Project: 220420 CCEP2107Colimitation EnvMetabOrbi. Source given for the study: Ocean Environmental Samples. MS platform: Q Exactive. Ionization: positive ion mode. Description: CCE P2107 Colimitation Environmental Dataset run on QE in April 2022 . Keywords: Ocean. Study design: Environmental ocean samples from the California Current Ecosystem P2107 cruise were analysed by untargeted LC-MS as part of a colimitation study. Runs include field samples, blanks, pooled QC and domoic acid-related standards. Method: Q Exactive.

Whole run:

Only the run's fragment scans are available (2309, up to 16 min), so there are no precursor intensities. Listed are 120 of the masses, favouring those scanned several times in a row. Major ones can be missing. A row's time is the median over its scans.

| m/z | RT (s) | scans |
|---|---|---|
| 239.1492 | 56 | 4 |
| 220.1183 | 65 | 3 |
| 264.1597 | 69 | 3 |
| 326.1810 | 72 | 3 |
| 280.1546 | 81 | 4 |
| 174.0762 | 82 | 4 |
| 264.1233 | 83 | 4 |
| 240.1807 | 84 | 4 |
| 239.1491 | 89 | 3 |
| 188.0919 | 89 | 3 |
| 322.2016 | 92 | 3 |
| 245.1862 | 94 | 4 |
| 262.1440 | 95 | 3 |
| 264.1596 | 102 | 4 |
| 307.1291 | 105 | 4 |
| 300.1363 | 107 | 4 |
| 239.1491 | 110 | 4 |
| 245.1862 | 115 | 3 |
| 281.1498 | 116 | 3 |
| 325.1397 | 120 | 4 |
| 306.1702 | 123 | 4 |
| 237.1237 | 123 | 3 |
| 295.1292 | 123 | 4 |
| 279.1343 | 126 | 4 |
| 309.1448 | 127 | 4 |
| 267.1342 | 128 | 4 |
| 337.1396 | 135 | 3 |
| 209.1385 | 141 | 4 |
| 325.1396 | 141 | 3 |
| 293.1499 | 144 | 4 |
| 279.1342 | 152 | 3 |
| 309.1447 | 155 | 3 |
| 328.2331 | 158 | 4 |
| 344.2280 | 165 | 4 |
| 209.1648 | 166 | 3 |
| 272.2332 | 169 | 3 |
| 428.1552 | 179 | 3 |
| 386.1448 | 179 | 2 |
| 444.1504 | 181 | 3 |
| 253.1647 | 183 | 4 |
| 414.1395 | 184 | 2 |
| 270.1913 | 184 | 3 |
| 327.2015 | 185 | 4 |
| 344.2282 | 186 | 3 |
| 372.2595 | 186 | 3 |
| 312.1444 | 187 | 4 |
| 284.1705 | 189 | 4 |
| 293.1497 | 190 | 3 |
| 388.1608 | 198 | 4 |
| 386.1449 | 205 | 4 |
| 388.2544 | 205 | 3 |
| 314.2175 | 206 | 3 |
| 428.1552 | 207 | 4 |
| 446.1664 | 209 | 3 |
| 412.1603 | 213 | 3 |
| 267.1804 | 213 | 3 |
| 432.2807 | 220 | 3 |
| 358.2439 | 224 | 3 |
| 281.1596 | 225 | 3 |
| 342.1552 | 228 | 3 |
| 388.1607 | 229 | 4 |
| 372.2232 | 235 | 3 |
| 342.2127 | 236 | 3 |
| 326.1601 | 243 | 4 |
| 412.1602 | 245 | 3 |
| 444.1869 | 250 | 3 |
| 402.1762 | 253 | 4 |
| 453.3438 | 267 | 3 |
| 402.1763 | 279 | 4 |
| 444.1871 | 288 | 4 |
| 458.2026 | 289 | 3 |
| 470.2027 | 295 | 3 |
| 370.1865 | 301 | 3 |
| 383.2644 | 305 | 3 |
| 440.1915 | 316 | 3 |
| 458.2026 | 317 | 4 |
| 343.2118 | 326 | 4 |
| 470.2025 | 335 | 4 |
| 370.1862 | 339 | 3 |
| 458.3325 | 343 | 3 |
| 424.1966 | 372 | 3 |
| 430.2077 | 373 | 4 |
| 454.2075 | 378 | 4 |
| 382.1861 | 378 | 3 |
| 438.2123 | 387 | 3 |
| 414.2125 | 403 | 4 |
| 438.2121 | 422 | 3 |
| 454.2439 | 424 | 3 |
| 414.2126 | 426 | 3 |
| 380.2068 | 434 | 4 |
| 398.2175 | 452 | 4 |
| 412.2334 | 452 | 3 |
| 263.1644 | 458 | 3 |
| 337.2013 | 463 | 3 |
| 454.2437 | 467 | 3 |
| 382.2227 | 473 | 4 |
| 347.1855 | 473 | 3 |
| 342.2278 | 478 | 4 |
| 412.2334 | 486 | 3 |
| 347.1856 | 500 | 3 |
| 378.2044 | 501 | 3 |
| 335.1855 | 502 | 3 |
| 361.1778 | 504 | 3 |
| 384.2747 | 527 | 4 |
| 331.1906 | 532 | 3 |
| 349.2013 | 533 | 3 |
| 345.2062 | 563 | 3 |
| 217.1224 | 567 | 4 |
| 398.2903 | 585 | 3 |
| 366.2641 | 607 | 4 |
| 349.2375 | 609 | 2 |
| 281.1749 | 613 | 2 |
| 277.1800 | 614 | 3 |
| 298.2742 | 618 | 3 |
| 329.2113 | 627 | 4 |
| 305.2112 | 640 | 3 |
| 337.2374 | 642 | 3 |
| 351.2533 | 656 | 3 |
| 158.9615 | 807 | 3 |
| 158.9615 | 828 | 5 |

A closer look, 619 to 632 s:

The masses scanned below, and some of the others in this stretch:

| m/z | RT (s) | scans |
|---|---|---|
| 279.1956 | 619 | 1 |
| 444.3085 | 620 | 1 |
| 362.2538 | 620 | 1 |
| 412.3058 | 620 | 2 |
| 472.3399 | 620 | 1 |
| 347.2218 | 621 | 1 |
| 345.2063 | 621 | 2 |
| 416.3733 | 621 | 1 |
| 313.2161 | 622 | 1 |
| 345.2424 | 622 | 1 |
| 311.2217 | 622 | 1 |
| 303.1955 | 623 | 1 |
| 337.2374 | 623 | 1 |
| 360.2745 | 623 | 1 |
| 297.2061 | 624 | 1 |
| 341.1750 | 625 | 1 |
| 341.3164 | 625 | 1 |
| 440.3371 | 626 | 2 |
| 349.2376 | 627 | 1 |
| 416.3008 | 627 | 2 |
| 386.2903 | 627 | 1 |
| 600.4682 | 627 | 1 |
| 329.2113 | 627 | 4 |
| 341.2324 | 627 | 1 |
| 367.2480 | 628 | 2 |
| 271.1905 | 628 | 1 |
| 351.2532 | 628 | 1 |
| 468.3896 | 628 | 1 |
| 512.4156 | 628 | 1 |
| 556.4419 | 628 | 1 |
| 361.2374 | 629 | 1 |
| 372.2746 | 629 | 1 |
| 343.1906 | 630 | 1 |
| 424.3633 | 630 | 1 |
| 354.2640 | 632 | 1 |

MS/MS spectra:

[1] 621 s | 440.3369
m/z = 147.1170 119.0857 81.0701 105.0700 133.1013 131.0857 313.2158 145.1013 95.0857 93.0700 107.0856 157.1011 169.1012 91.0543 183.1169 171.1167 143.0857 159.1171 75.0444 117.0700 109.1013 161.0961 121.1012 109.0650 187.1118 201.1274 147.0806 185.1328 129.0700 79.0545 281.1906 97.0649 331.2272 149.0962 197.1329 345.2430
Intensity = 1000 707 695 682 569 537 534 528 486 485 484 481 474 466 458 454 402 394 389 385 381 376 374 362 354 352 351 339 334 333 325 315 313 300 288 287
Ion C25H46NO5+, likely [M+NH4]+ of C25H42O5; structure open.
Assigned peaks: 75.0444 = C3H7O2+ | 79.0545 = C6H7+ | 81.0701 = C6H9+ | 91.0543 = C7H7+ | 93.0700 = C7H9+ | 95.0857 = C7H11+ | 97.0649 = C6H9O+ | 105.0700 = C8H9+ | 107.0856 = C8H11+ | 109.0650 = C7H9O+ | 109.1013 = C8H13+ | 117.0700 = C9H9+ | 119.0857 = C9H11+ | 121.1012 = C9H13+ | 129.0700 = C10H9+ | 131.0857 = C10H11+ | 133.1013 = C10H13+ | 143.0857 = C11H11+ | 145.1013 = C11H13+ | 147.0806 = C10H11O+ | 147.1170 = C11H15+ | 149.0962 = C10H13O+ | 157.1011 = C12H13+ | 159.1171 = C12H15+ | 161.0961 = C11H13O+ | 169.1012 = C13H13+ | 171.1167 = C13H15+ | 183.1169 = C14H15+ | 185.1328 = C14H17+ | 187.1118 = C13H15O+ | 197.1329 = C15H17+ | 201.1274 = C14H17O+ | 345.2430 = C22H33O3+

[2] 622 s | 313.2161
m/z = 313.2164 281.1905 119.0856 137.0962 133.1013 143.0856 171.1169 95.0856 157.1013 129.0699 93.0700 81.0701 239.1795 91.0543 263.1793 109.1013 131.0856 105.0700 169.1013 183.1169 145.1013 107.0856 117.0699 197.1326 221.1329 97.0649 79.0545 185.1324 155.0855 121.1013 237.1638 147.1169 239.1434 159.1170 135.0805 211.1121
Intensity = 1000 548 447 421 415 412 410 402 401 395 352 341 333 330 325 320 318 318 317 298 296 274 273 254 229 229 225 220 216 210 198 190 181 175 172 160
Composition C21H29O2+; not identified further.
Assigned peaks: 79.0545 = C6H7+ | 81.0701 = C6H9+ | 91.0543 = C7H7+ | 93.0700 = C7H9+ | 95.0856 = C7H11+ | 97.0649 = C6H9O+ | 105.0700 = C8H9+ | 107.0856 = C8H11+ | 109.1013 = C8H13+ | 117.0699 = C9H9+ (C12H20O2 lost) | 119.0856 = C9H11+ (C12H18O2 lost) | 121.1013 = C9H13+ (C12H16O2 lost) | 129.0699 = C10H9+ (C11H20O2 lost) | 131.0856 = C10H11+ (C11H18O2 lost) | 133.1013 = C10H13+ (C11H16O2 lost) | 135.0805 = C9H11O+ (C12H18O lost) | 137.0962 = C9H13O+ (C12H16O lost) | 143.0856 = C11H11+ (C10H18O2 lost) | 145.1013 = C11H13+ (C10H16O2 lost) | 147.1169 = C11H15+ (C10H14O2 lost) | 155.0855 = C12H11+ (C9H18O2 lost) | 157.1013 = C12H13+ (C9H16O2 lost) | 159.1170 = C12H15+ (C9H14O2 lost) | 169.1013 = C13H13+ (C8H16O2 lost) | 171.1169 = C13H15+ (C8H14O2 lost) | 183.1169 = C14H15+ (C7H14O2 lost) | 185.1324 = C14H17+ (C7H12O2 lost) | 197.1326 = C15H17+ (C6H12O2 lost) | 211.1121 = C15H15O+ (C6H14O lost) | 237.1638 = C18H21+ (C3H8O2 lost) | 239.1434 = C17H19O+ (C4H10O lost) | 239.1795 = C18H23+ (C3H6O2 lost) | 263.1793 = C20H23+ | 281.1905 = C20H25O+ (CH4O lost) | 313.2164 = C21H29O2+ precursor

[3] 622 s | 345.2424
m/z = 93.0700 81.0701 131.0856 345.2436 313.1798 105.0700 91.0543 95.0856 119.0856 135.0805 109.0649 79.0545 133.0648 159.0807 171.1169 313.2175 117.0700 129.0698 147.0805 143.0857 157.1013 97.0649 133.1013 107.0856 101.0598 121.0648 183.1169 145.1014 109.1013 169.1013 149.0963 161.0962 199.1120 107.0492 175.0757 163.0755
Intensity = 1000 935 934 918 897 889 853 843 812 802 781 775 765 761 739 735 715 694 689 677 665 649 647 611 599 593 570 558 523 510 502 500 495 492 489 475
Composition C22H33O3+; not identified further.
Assigned peaks: 79.0545 = C6H7+ | 81.0701 = C6H9+ | 91.0543 = C7H7+ | 93.0700 = C7H9+ | 95.0856 = C7H11+ | 97.0649 = C6H9O+ | 101.0598 = C5H9O2+ | 105.0700 = C8H9+ | 107.0492 = C7H7O+ | 107.0856 = C8H11+ | 109.0649 = C7H9O+ | 109.1013 = C8H13+ | 117.0700 = C9H9+ | 119.0856 = C9H11+ | 121.0648 = C8H9O+ | 129.0698 = C10H9+ | 131.0856 = C10H11+ | 133.0648 = C9H9O+ | 133.1013 = C10H13+ | 135.0805 = C9H11O+ | 143.0857 = C11H11+ | 145.1014 = C11H13+ | 147.0805 = C10H11O+ (C12H22O2 lost) | 149.0963 = C10H13O+ (C12H20O2 lost) | 157.1013 = C12H13+ (C10H20O3 lost) | 159.0807 = C11H11O+ (C11H22O2 lost) | 161.0962 = C11H13O+ (C11H20O2 lost) | 163.0755 = C10H11O2+ (C12H22O lost) | 169.1013 = C13H13+ (C9H20O3 lost) | 171.1169 = C13H15+ (C9H18O3 lost) | 175.0757 = C11H11O2+ (C11H22O lost) | 183.1169 = C14H15+ (C8H18O3 lost) | 199.1120 = C14H15O+ (C8H18O2 lost) | 313.2175 = C21H29O2+ (CH4O lost) | 345.2436 = C22H33O3+ precursor

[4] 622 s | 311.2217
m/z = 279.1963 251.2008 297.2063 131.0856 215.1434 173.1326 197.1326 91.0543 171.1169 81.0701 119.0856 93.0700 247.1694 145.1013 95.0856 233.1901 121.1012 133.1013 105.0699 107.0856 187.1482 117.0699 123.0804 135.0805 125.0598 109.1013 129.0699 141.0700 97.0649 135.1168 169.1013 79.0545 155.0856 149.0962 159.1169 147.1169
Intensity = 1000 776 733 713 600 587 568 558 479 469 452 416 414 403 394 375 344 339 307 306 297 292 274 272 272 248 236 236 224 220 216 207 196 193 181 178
Composition C18H31O4+; not identified further.
Assigned peaks: 79.0545 = C6H7+ | 81.0701 = C6H9+ | 91.0543 = C7H7+ | 93.0700 = C7H9+ | 95.0856 = C7H11+ | 97.0649 = C6H9O+ | 105.0699 = C8H9+ | 107.0856 = C8H11+ | 109.1013 = C8H13+ | 117.0699 = C9H9+ | 119.0856 = C9H11+ (C9H20O4 lost) | 121.1012 = C9H13+ (C9H18O4 lost) | 123.0804 = C8H11O+ (C10H20O3 lost) | 125.0598 = C7H9O2+ (C11H22O2 lost) | 129.0699 = C10H9+ | 131.0856 = C10H11+ | 133.1013 = C10H13+ (C8H18O4 lost) | 135.0805 = C9H11O+ (C9H20O3 lost) | 135.1168 = C10H15+ (C8H16O4 lost) | 141.0700 = C11H9+ | 145.1013 = C11H13+ | 147.1169 = C11H15+ (C7H16O4 lost) | 149.0962 = C10H13O+ (C8H18O3 lost) | 155.0856 = C12H11+ | 159.1169 = C12H15+ | 169.1013 = C13H13+ | 171.1169 = C13H15+ | 197.1326 = C15H17+ | 215.1434 = C15H19O+ | 233.1901 = C16H25O+ (C2H6O3 lost) | 247.1694 = C16H23O2+ | 251.2008 = C16H27O2+ (C2H4O2 lost) | 279.1963 = C17H27O3+ (CH4O lost) | 297.2063 = C17H29O4+ (CH2 lost)

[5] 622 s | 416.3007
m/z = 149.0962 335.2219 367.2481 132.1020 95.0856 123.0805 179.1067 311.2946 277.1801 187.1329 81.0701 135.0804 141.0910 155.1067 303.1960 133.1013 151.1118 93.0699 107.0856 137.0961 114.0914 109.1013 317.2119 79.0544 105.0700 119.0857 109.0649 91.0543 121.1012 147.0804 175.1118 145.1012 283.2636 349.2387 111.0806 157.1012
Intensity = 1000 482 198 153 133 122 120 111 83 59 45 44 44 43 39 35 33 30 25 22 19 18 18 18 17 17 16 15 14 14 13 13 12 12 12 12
Ion C22H42NO6+, likely [M+NH4]+ of C22H38O6; structure open.
Assigned peaks: 81.0701 = C6H9+ | 95.0856 = C7H11+ | 123.0805 = C8H11O+ | 135.0804 = C9H11O+ | 141.0910 = C8H13O2+ | 149.0962 = C10H13O+ | 155.1067 = C9H15O2+ | 179.1067 = C11H15O2+ | 187.1329 = C10H19O3+ | 311.2946 = C20H39O2+ (C2H3NO4 lost) | 335.2219 = C20H31O4+ | 367.2481 = C21H35O5+

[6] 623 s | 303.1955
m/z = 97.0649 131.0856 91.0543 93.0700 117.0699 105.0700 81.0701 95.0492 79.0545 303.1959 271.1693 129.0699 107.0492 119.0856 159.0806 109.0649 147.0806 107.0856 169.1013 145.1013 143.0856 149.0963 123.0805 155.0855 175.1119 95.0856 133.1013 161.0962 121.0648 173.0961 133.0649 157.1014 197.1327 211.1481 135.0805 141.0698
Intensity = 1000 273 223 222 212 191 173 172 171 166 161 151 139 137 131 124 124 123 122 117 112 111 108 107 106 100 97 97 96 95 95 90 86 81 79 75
Ion C19H27O3+, likely [M+H]+ of C19H26O3; structure open.
Assigned peaks: 79.0545 = C6H7+ | 81.0701 = C6H9+ | 91.0543 = C7H7+ | 93.0700 = C7H9+ | 95.0492 = C6H7O+ | 95.0856 = C7H11+ | 97.0649 = C6H9O+ | 105.0700 = C8H9+ (C11H18O3 lost) | 107.0492 = C7H7O+ (C12H20O2 lost) | 107.0856 = C8H11+ (C11H16O3 lost) | 109.0649 = C7H9O+ (C12H18O2 lost) | 117.0699 = C9H9+ (C10H18O3 lost) | 119.0856 = C9H11+ (C10H16O3 lost) | 121.0648 = C8H9O+ (C11H18O2 lost) | 123.0805 = C8H11O+ (C11H16O2 lost) | 129.0699 = C10H9+ (C9H18O3 lost) | 131.0856 = C10H11+ (C9H16O3 lost) | 133.0649 = C9H9O+ (C10H18O2 lost) | 133.1013 = C10H13+ (C9H14O3 lost) | 135.0805 = C9H11O+ (C10H16O2 lost) | 141.0698 = C11H9+ (C8H18O3 lost) | 143.0856 = C11H11+ (C8H16O3 lost) | 145.1013 = C11H13+ (C8H14O3 lost) | 147.0806 = C10H11O+ (C9H16O2 lost) | 149.0963 = C10H13O+ (C9H14O2 lost) | 155.0855 = C12H11+ (C7H16O3 lost) | 157.1014 = C12H13+ (C7H14O3 lost) | 159.0806 = C11H11O+ (C8H16O2 lost) | 161.0962 = C11H13O+ (C8H14O2 lost) | 169.1013 = C13H13+ (C6H14O3 lost) | 173.0961 = C12H13O+ (C7H14O2 lost) | 175.1119 = C12H15O+ (C7H12O2 lost) | 197.1327 = C15H17+ (C4H10O3 lost) | 211.1481 = C16H19+ (C3H8O3 lost) | 271.1693 = C18H23O2+ (CH4O lost) | 303.1959 = C19H27O3+ precursor

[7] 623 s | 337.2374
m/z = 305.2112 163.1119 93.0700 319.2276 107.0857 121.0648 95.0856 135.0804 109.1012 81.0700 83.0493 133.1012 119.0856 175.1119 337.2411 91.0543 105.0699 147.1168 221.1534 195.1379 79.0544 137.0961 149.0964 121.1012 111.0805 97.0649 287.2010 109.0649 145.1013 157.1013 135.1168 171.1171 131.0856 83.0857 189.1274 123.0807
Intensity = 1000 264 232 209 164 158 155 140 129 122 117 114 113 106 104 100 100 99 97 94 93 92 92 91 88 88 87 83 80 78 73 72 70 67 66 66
Composition C20H33O4+; not identified further.
Assigned peaks: 79.0544 = C6H7+ | 81.0700 = C6H9+ | 83.0493 = C5H7O+ | 83.0857 = C6H11+ | 91.0543 = C7H7+ | 93.0700 = C7H9+ | 95.0856 = C7H11+ | 97.0649 = C6H9O+ | 105.0699 = C8H9+ | 107.0857 = C8H11+ | 109.0649 = C7H9O+ | 109.1012 = C8H13+ | 111.0805 = C7H11O+ | 119.0856 = C9H11+ | 121.0648 = C8H9O+ | 121.1012 = C9H13+ | 123.0807 = C8H11O+ | 131.0856 = C10H11+ | 133.1012 = C10H13+ | 135.0804 = C9H11O+ | 135.1168 = C10H15+ | 137.0961 = C9H13O+ | 145.1013 = C11H13+ (C9H20O4 lost) | 147.1168 = C11H15+ (C9H18O4 lost) | 149.0964 = C10H13O+ (C10H20O3 lost) | 157.1013 = C12H13+ | 163.1119 = C11H15O+ (C9H18O3 lost) | 171.1171 = C13H15+ | 175.1119 = C12H15O+ (C8H18O3 lost) | 189.1274 = C13H17O+ (C7H16O3 lost) | 195.1379 = C12H19O2+ (C8H14O2 lost) | 221.1534 = C14H21O2+ (C6H12O2 lost) | 287.2010 = C19H27O2+ | 305.2112 = C19H29O3+ (CH4O lost) | 319.2276 = C20H31O3+ (H2O lost) | 337.2411 = C20H33O4+ precursor

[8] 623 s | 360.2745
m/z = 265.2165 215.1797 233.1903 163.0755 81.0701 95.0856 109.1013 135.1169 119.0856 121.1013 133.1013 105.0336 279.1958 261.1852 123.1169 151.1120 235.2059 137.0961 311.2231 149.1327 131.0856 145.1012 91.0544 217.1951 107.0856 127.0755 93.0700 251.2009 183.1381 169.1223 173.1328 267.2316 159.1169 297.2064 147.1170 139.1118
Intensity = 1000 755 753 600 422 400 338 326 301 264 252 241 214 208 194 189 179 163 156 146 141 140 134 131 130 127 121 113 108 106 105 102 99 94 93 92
Ion C19H38NO5+, likely [M+NH4]+ of C19H34O5; structure open.
Assigned peaks: 81.0701 = C6H9+ | 91.0544 = C7H7+ | 93.0700 = C7H9+ | 95.0856 = C7H11+ | 105.0336 = C7H5O+ | 107.0856 = C8H11+ | 109.1013 = C8H13+ | 119.0856 = C9H11+ | 121.1013 = C9H13+ | 123.1169 = C9H15+ | 127.0755 = C7H11O2+ | 131.0856 = C10H11+ | 133.1013 = C10H13+ | 135.1169 = C10H15+ | 137.0961 = C9H13O+ | 139.1118 = C9H15O+ | 145.1012 = C11H13+ | 147.1170 = C11H15+ | 149.1327 = C11H17+ | 151.1120 = C10H15O+ | 159.1169 = C12H15+ | 163.0755 = C10H11O2+ | 169.1223 = C10H17O2+ (C9H21NO3 lost) | 173.1328 = C13H17+ | 183.1381 = C11H19O2+ (C8H19NO3 lost) | 215.1797 = C16H23+ | 217.1951 = C16H25+ | 233.1903 = C16H25O+ | 235.2059 = C16H27O+ | 251.2009 = C16H27O2+ | 261.1852 = C17H25O2+ | 265.2165 = C17H29O2+ | 267.2316 = C17H31O2+ (C2H7NO3 lost) | 279.1958 = C17H27O3+ | 297.2064 = C17H29O4+

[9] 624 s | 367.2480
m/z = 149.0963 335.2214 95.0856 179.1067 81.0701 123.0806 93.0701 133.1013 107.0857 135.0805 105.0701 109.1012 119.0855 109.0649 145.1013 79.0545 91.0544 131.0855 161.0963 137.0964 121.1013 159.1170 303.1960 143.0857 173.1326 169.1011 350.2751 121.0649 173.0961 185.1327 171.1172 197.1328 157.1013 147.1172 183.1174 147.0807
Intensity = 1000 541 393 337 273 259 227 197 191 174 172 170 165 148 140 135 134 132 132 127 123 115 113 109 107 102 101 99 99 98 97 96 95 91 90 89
Composition C21H35O5+; not identified further.
Assigned peaks: 79.0545 = C6H7+ | 81.0701 = C6H9+ | 91.0544 = C7H7+ | 93.0701 = C7H9+ | 95.0856 = C7H11+ | 105.0701 = C8H9+ | 107.0857 = C8H11+ | 109.0649 = C7H9O+ | 109.1012 = C8H13+ | 119.0855 = C9H11+ | 121.0649 = C8H9O+ | 121.1013 = C9H13+ | 123.0806 = C8H11O+ | 131.0855 = C10H11+ | 133.1013 = C10H13+ | 135.0805 = C9H11O+ | 137.0964 = C9H13O+ | 143.0857 = C11H11+ | 145.1013 = C11H13+ | 147.0807 = C10H11O+ | 147.1172 = C11H15+ | 149.0963 = C10H13O+ | 157.1013 = C12H13+ | 159.1170 = C12H15+ | 161.0963 = C11H13O+ | 169.1011 = C13H13+ | 171.1172 = C13H15+ | 173.0961 = C12H13O+ | 173.1326 = C13H17+ (C8H18O5 lost) | 179.1067 = C11H15O2+ (C10H20O3 lost) | 183.1174 = C14H15+ | 185.1327 = C14H17+ | 197.1328 = C15H17+ | 303.1960 = C19H27O3+ | 335.2214 = C20H31O4+ (CH4O lost)

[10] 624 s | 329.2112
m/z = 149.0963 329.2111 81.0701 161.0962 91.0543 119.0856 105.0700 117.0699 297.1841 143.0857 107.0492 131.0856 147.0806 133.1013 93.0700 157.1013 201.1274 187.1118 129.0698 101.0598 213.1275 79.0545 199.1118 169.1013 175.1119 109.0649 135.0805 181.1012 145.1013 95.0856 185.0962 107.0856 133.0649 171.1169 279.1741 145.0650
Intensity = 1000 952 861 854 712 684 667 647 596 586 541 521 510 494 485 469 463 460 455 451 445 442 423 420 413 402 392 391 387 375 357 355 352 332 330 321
Composition C21H29O3+; not identified further.
Assigned peaks: 79.0545 = C6H7+ | 81.0701 = C6H9+ | 91.0543 = C7H7+ | 93.0700 = C7H9+ | 95.0856 = C7H11+ | 101.0598 = C5H9O2+ | 105.0700 = C8H9+ | 107.0492 = C7H7O+ | 107.0856 = C8H11+ | 109.0649 = C7H9O+ | 117.0699 = C9H9+ | 119.0856 = C9H11+ | 129.0698 = C10H9+ | 131.0856 = C10H11+ (C11H18O3 lost) | 133.0649 = C9H9O+ (C12H20O2 lost) | 133.1013 = C10H13+ (C11H16O3 lost) | 135.0805 = C9H11O+ (C12H18O2 lost) | 143.0857 = C11H11+ (C10H18O3 lost) | 145.0650 = C10H9O+ (C11H20O2 lost) | 145.1013 = C11H13+ (C10H16O3 lost) | 147.0806 = C10H11O+ (C11H18O2 lost) | 149.0963 = C10H13O+ (C11H16O2 lost) | 157.1013 = C12H13+ (C9H16O3 lost) | 161.0962 = C11H13O+ (C10H16O2 lost) | 169.1013 = C13H13+ (C8H16O3 lost) | 171.1169 = C13H15+ (C8H14O3 lost) | 175.1119 = C12H15O+ (C9H14O2 lost) | 181.1012 = C14H13+ (C7H16O3 lost) | 185.0962 = C13H13O+ (C8H16O2 lost) | 187.1118 = C13H15O+ (C8H14O2 lost) | 199.1118 = C14H15O+ (C7H14O2 lost) | 201.1274 = C14H17O+ (C7H12O2 lost) | 213.1275 = C15H17O+ (C6H12O2 lost) | 279.1741 = C20H23O+ | 329.2111 = C21H29O3+ precursor

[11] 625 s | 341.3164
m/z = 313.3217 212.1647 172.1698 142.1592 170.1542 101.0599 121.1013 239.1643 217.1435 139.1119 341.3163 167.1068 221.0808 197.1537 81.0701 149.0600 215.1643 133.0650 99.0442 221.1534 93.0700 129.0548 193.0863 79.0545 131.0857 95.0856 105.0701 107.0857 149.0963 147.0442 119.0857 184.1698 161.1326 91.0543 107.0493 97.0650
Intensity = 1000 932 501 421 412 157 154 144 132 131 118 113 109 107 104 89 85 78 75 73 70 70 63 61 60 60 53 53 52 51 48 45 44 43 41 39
Ion C20H41N2O2+, likely [M+H]+ of C20H40N2O2; structure open.
Assigned peaks: 79.0545 = C6H7+ | 81.0701 = C6H9+ | 91.0543 = C7H7+ | 93.0700 = C7H9+ | 95.0856 = C7H11+ | 99.0442 = C5H7O2+ | 101.0599 = C5H9O2+ | 105.0701 = C8H9+ | 107.0493 = C7H7O+ | 107.0857 = C8H11+ | 119.0857 = C9H11+ | 121.1013 = C9H13+ | 131.0857 = C10H11+ | 133.0650 = C9H9O+ | 139.1119 = C9H15O+ | 142.1592 = C9H20N+ (C11H21NO2 lost) | 149.0963 = C10H13O+ | 161.1326 = C12H17+ | 167.1068 = C10H15O2+ | 170.1542 = C10H20NO+ (C10H21NO lost) | 172.1698 = C10H22NO+ (C10H19NO lost) | 184.1698 = C11H22NO+ (C9H19NO lost) | 197.1537 = C12H21O2+ (C8H20N2 lost) | 212.1647 = C12H22NO2+ (C8H19N lost) | 313.3217 = C19H41N2O+ (CO lost) | 341.3163 = C20H41N2O2+ precursor

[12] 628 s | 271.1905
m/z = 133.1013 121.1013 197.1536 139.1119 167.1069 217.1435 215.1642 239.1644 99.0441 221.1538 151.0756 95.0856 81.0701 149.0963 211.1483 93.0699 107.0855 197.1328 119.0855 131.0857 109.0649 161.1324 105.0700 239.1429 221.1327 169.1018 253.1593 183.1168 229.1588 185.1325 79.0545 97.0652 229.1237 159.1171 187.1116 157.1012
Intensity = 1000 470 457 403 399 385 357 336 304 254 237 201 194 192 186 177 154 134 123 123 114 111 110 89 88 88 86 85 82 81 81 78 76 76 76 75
Composition C15H27O4+; not identified further.
Assigned peaks: 79.0545 = C6H7+ (C9H20O4 lost) | 81.0701 = C6H9+ (C9H18O4 lost) | 93.0699 = C7H9+ (C8H18O4 lost) | 95.0856 = C7H11+ (C8H16O4 lost) | 97.0652 = C6H9O+ (C9H18O3 lost) | 99.0441 = C5H7O2+ (C10H20O2 lost) | 105.0700 = C8H9+ | 107.0855 = C8H11+ (C7H16O4 lost) | 109.0649 = C7H9O+ (C8H18O3 lost) | 119.0855 = C9H11+ | 121.1013 = C9H13+ (C6H14O4 lost) | 131.0857 = C10H11+ | 133.1013 = C10H13+ | 139.1119 = C9H15O+ (C6H12O3 lost) | 149.0963 = C10H13O+ | 157.1012 = C12H13+ | 159.1171 = C12H15+ | 161.1324 = C12H17+ | 167.1069 = C10H15O2+ (C5H12O2 lost) | 169.1018 = C13H13+ | 183.1168 = C14H15+ | 185.1325 = C14H17+ | 187.1116 = C13H15O+ | 197.1536 = C12H21O2+ (C3H6O2 lost) | 215.1642 = C12H23O3+ (C3H4O lost) | 217.1435 = C11H21O4+ (C4H6 lost) | 221.1538 = C14H21O2+ | 239.1644 = C14H23O3+ (CH4O lost)

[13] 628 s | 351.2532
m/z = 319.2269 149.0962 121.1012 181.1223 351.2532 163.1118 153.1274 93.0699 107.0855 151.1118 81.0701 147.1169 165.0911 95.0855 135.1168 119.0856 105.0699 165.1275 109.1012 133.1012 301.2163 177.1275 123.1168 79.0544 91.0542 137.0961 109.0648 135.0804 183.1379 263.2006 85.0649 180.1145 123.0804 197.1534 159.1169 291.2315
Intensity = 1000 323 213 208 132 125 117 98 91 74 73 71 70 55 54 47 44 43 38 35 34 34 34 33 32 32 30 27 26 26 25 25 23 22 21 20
Ion C21H35O4+, likely [M+H]+ of C21H34O4; structure open.
Assigned peaks: 81.0701 = C6H9+ | 93.0699 = C7H9+ | 95.0855 = C7H11+ | 105.0699 = C8H9+ | 107.0855 = C8H11+ | 119.0856 = C9H11+ | 121.1012 = C9H13+ | 135.1168 = C10H15+ | 147.1169 = C11H15+ | 149.0962 = C10H13O+ | 151.1118 = C10H15O+ | 153.1274 = C10H17O+ (C11H18O3 lost) | 163.1118 = C11H15O+ (C10H20O3 lost) | 165.0911 = C10H13O2+ (C11H22O2 lost) | 165.1275 = C11H17O+ (C10H18O3 lost) | 181.1223 = C11H17O2+ (C10H18O2 lost) | 319.2269 = C20H31O3+ (CH4O lost) | 351.2532 = C21H35O4+ precursor

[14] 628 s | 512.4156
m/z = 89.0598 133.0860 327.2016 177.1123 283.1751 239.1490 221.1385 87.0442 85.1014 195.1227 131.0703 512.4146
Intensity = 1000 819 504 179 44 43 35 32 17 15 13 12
Ion C26H58NO8+, likely [M+NH4]+ of C26H54O8; structure open. Class: Organooxygen compounds.
Assigned peaks: 89.0598 = C4H9O2+ | 133.0860 = C6H13O3+ | 177.1123 = C8H17O4+ | 239.1490 = C10H23O6+ | 283.1751 = C12H27O7+ | 327.2016 = C14H31O8+ (C12H27N lost) | 512.4146 = C26H58NO8+ precursor

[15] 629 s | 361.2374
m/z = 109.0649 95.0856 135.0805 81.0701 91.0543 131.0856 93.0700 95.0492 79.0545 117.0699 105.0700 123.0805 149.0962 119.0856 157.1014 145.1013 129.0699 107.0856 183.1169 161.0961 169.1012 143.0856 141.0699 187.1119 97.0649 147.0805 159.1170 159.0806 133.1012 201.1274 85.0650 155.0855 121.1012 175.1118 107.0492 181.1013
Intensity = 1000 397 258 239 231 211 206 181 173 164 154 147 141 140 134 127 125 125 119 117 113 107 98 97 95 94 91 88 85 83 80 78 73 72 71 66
Composition C22H33O4+; not identified further.
Assigned peaks: 79.0545 = C6H7+ | 81.0701 = C6H9+ | 85.0650 = C5H9O+ | 91.0543 = C7H7+ | 93.0700 = C7H9+ | 95.0492 = C6H7O+ | 95.0856 = C7H11+ | 97.0649 = C6H9O+ | 105.0700 = C8H9+ | 107.0492 = C7H7O+ | 107.0856 = C8H11+ | 109.0649 = C7H9O+ | 117.0699 = C9H9+ | 119.0856 = C9H11+ | 121.1012 = C9H13+ | 123.0805 = C8H11O+ | 129.0699 = C10H9+ | 131.0856 = C10H11+ | 133.1012 = C10H13+ | 135.0805 = C9H11O+ | 141.0699 = C11H9+ | 143.0856 = C11H11+ | 145.1013 = C11H13+ | 147.0805 = C10H11O+ | 149.0962 = C10H13O+ | 155.0855 = C12H11+ | 157.1014 = C12H13+ | 159.0806 = C11H11O+ | 159.1170 = C12H15+ | 161.0961 = C11H13O+ | 169.1012 = C13H13+ (C9H20O4 lost) | 175.1118 = C12H15O+ (C10H18O3 lost) | 181.1013 = C14H13+ | 183.1169 = C14H15+ (C8H18O4 lost) | 187.1119 = C13H15O+ (C9H18O3 lost) | 201.1274 = C14H17O+ (C8H16O3 lost)

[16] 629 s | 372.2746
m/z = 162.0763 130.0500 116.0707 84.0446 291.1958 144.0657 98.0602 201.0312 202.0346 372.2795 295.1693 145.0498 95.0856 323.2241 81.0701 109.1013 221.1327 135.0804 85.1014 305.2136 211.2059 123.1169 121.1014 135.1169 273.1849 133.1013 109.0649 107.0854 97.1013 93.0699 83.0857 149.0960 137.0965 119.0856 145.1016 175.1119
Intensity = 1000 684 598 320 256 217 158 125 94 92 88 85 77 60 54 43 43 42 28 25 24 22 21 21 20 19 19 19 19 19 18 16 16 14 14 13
Ion C20H38NO5+, likely [M+H]+ of C20H37NO5; structure open. Class: Carboxylic acids and derivatives.
Assigned peaks: 81.0701 = C6H9+ | 84.0446 = C4H6NO+ | 95.0856 = C7H11+ | 98.0602 = C5H8NO+ | 109.1013 = C8H13+ | 116.0707 = C5H10NO2+ | 130.0500 = C5H8NO3+ | 135.0804 = C9H11O+ | 144.0657 = C6H10NO3+ | 145.0498 = C6H9O4+ | 162.0763 = C6H12NO4+ | 291.1958 = C18H27O3+

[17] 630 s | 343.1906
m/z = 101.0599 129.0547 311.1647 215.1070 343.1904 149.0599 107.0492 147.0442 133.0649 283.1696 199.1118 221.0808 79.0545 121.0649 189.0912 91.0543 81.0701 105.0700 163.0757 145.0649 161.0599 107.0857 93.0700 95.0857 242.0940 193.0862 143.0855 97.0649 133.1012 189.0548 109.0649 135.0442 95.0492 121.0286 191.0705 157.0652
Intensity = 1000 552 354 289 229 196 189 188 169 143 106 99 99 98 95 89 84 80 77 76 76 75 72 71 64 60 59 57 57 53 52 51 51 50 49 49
Composition C21H27O4+; not identified further.
Assigned peaks: 79.0545 = C6H7+ | 81.0701 = C6H9+ | 91.0543 = C7H7+ | 93.0700 = C7H9+ | 95.0492 = C6H7O+ | 95.0857 = C7H11+ | 97.0649 = C6H9O+ | 101.0599 = C5H9O2+ | 105.0700 = C8H9+ | 107.0492 = C7H7O+ | 107.0857 = C8H11+ | 109.0649 = C7H9O+ | 121.0286 = C7H5O2+ | 121.0649 = C8H9O+ | 129.0547 = C6H9O3+ | 133.0649 = C9H9O+ | 133.1012 = C10H13+ | 135.0442 = C8H7O2+ | 143.0855 = C11H11+ | 145.0649 = C10H9O+ (C11H18O3 lost) | 147.0442 = C9H7O2+ (C12H20O2 lost) | 149.0599 = C9H9O2+ (C12H18O2 lost) | 157.0652 = C11H9O+ (C10H18O3 lost) | 161.0599 = C10H9O2+ (C11H18O2 lost) | 163.0757 = C10H11O2+ (C11H16O2 lost) | 189.0548 = C11H9O3+ (C10H18O lost) | 189.0912 = C12H13O2+ (C9H14O2 lost) | 191.0705 = C11H11O3+ (C10H16O lost) | 193.0862 = C11H13O3+ (C10H14O lost) | 199.1118 = C14H15O+ (C7H12O3 lost) | 215.1070 = C14H15O2+ (C7H12O2 lost) | 221.0808 = C12H13O4+ (C9H14 lost) | 283.1696 = C19H23O2+ (C2H4O2 lost) | 311.1647 = C20H23O3+ (CH4O lost) | 343.1904 = C21H27O4+ precursor

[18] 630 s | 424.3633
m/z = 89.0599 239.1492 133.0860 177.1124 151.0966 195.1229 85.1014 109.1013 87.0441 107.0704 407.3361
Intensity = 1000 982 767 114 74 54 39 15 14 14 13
Laureth-5, CCCCCCCCCCCCOCCOCCOCCOCCOCCO or a close isomer (C22H46O6, [M+NH4]+).
Structure candidates for C22H46O6 [M+NH4]+, most likely first: 49% Laureth-5, CCCCCCCCCCCCOCCOCCOCCOCCOCCO | 51% none of these
Assigned peaks: 151.0966 = C6H15O4+ | 195.1229 = C8H19O5+ | 239.1492 = C10H23O6+ (C12H27N lost)

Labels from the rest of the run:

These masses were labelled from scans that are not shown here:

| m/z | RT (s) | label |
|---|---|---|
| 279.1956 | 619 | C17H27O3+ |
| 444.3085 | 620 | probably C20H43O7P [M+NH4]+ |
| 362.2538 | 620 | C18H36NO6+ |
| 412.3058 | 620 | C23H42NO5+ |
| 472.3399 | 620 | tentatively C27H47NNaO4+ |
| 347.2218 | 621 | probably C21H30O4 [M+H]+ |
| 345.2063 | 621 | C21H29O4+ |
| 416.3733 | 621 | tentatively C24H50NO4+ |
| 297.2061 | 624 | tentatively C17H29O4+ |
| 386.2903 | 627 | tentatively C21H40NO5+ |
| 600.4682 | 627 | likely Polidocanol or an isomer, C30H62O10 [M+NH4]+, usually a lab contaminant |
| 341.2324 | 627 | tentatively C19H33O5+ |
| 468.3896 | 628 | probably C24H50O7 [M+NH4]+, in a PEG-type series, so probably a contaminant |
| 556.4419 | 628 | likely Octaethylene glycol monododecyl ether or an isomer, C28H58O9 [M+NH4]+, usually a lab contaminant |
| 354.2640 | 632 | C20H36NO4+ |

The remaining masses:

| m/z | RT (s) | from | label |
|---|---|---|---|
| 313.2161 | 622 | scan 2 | C21H29O2+ |
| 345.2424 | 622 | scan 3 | C22H33O3+ |
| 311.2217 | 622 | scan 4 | C18H31O4+ |
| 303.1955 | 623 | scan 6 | probably C19H26O3 [M+H]+ |
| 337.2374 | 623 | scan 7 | C20H33O4+ |
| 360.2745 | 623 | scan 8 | probably C19H34O5 [M+NH4]+ |
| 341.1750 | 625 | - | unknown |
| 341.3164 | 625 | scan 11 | probably C20H40N2O2 [M+H]+ |
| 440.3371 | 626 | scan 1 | probably C25H42O5 [M+NH4]+ |
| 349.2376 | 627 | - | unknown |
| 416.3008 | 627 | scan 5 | probably C22H38O6 [M+NH4]+ |
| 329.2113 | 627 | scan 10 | C21H29O3+ |
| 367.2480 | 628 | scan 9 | C21H35O5+ |
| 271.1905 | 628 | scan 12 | C15H27O4+ |
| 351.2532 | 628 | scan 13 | probably C21H34O4 [M+H]+ |
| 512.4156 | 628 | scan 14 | probably C26H54O8 [M+NH4]+, in a PEG-type series, so probably a contaminant |
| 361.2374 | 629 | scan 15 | C22H33O4+ |
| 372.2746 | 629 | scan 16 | probably C20H37NO5 [M+H]+ |
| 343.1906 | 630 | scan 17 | C21H27O4+ |
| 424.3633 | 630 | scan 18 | Laureth-5 or an isomer, C22H46O6 [M+NH4]+, usually a lab contaminant |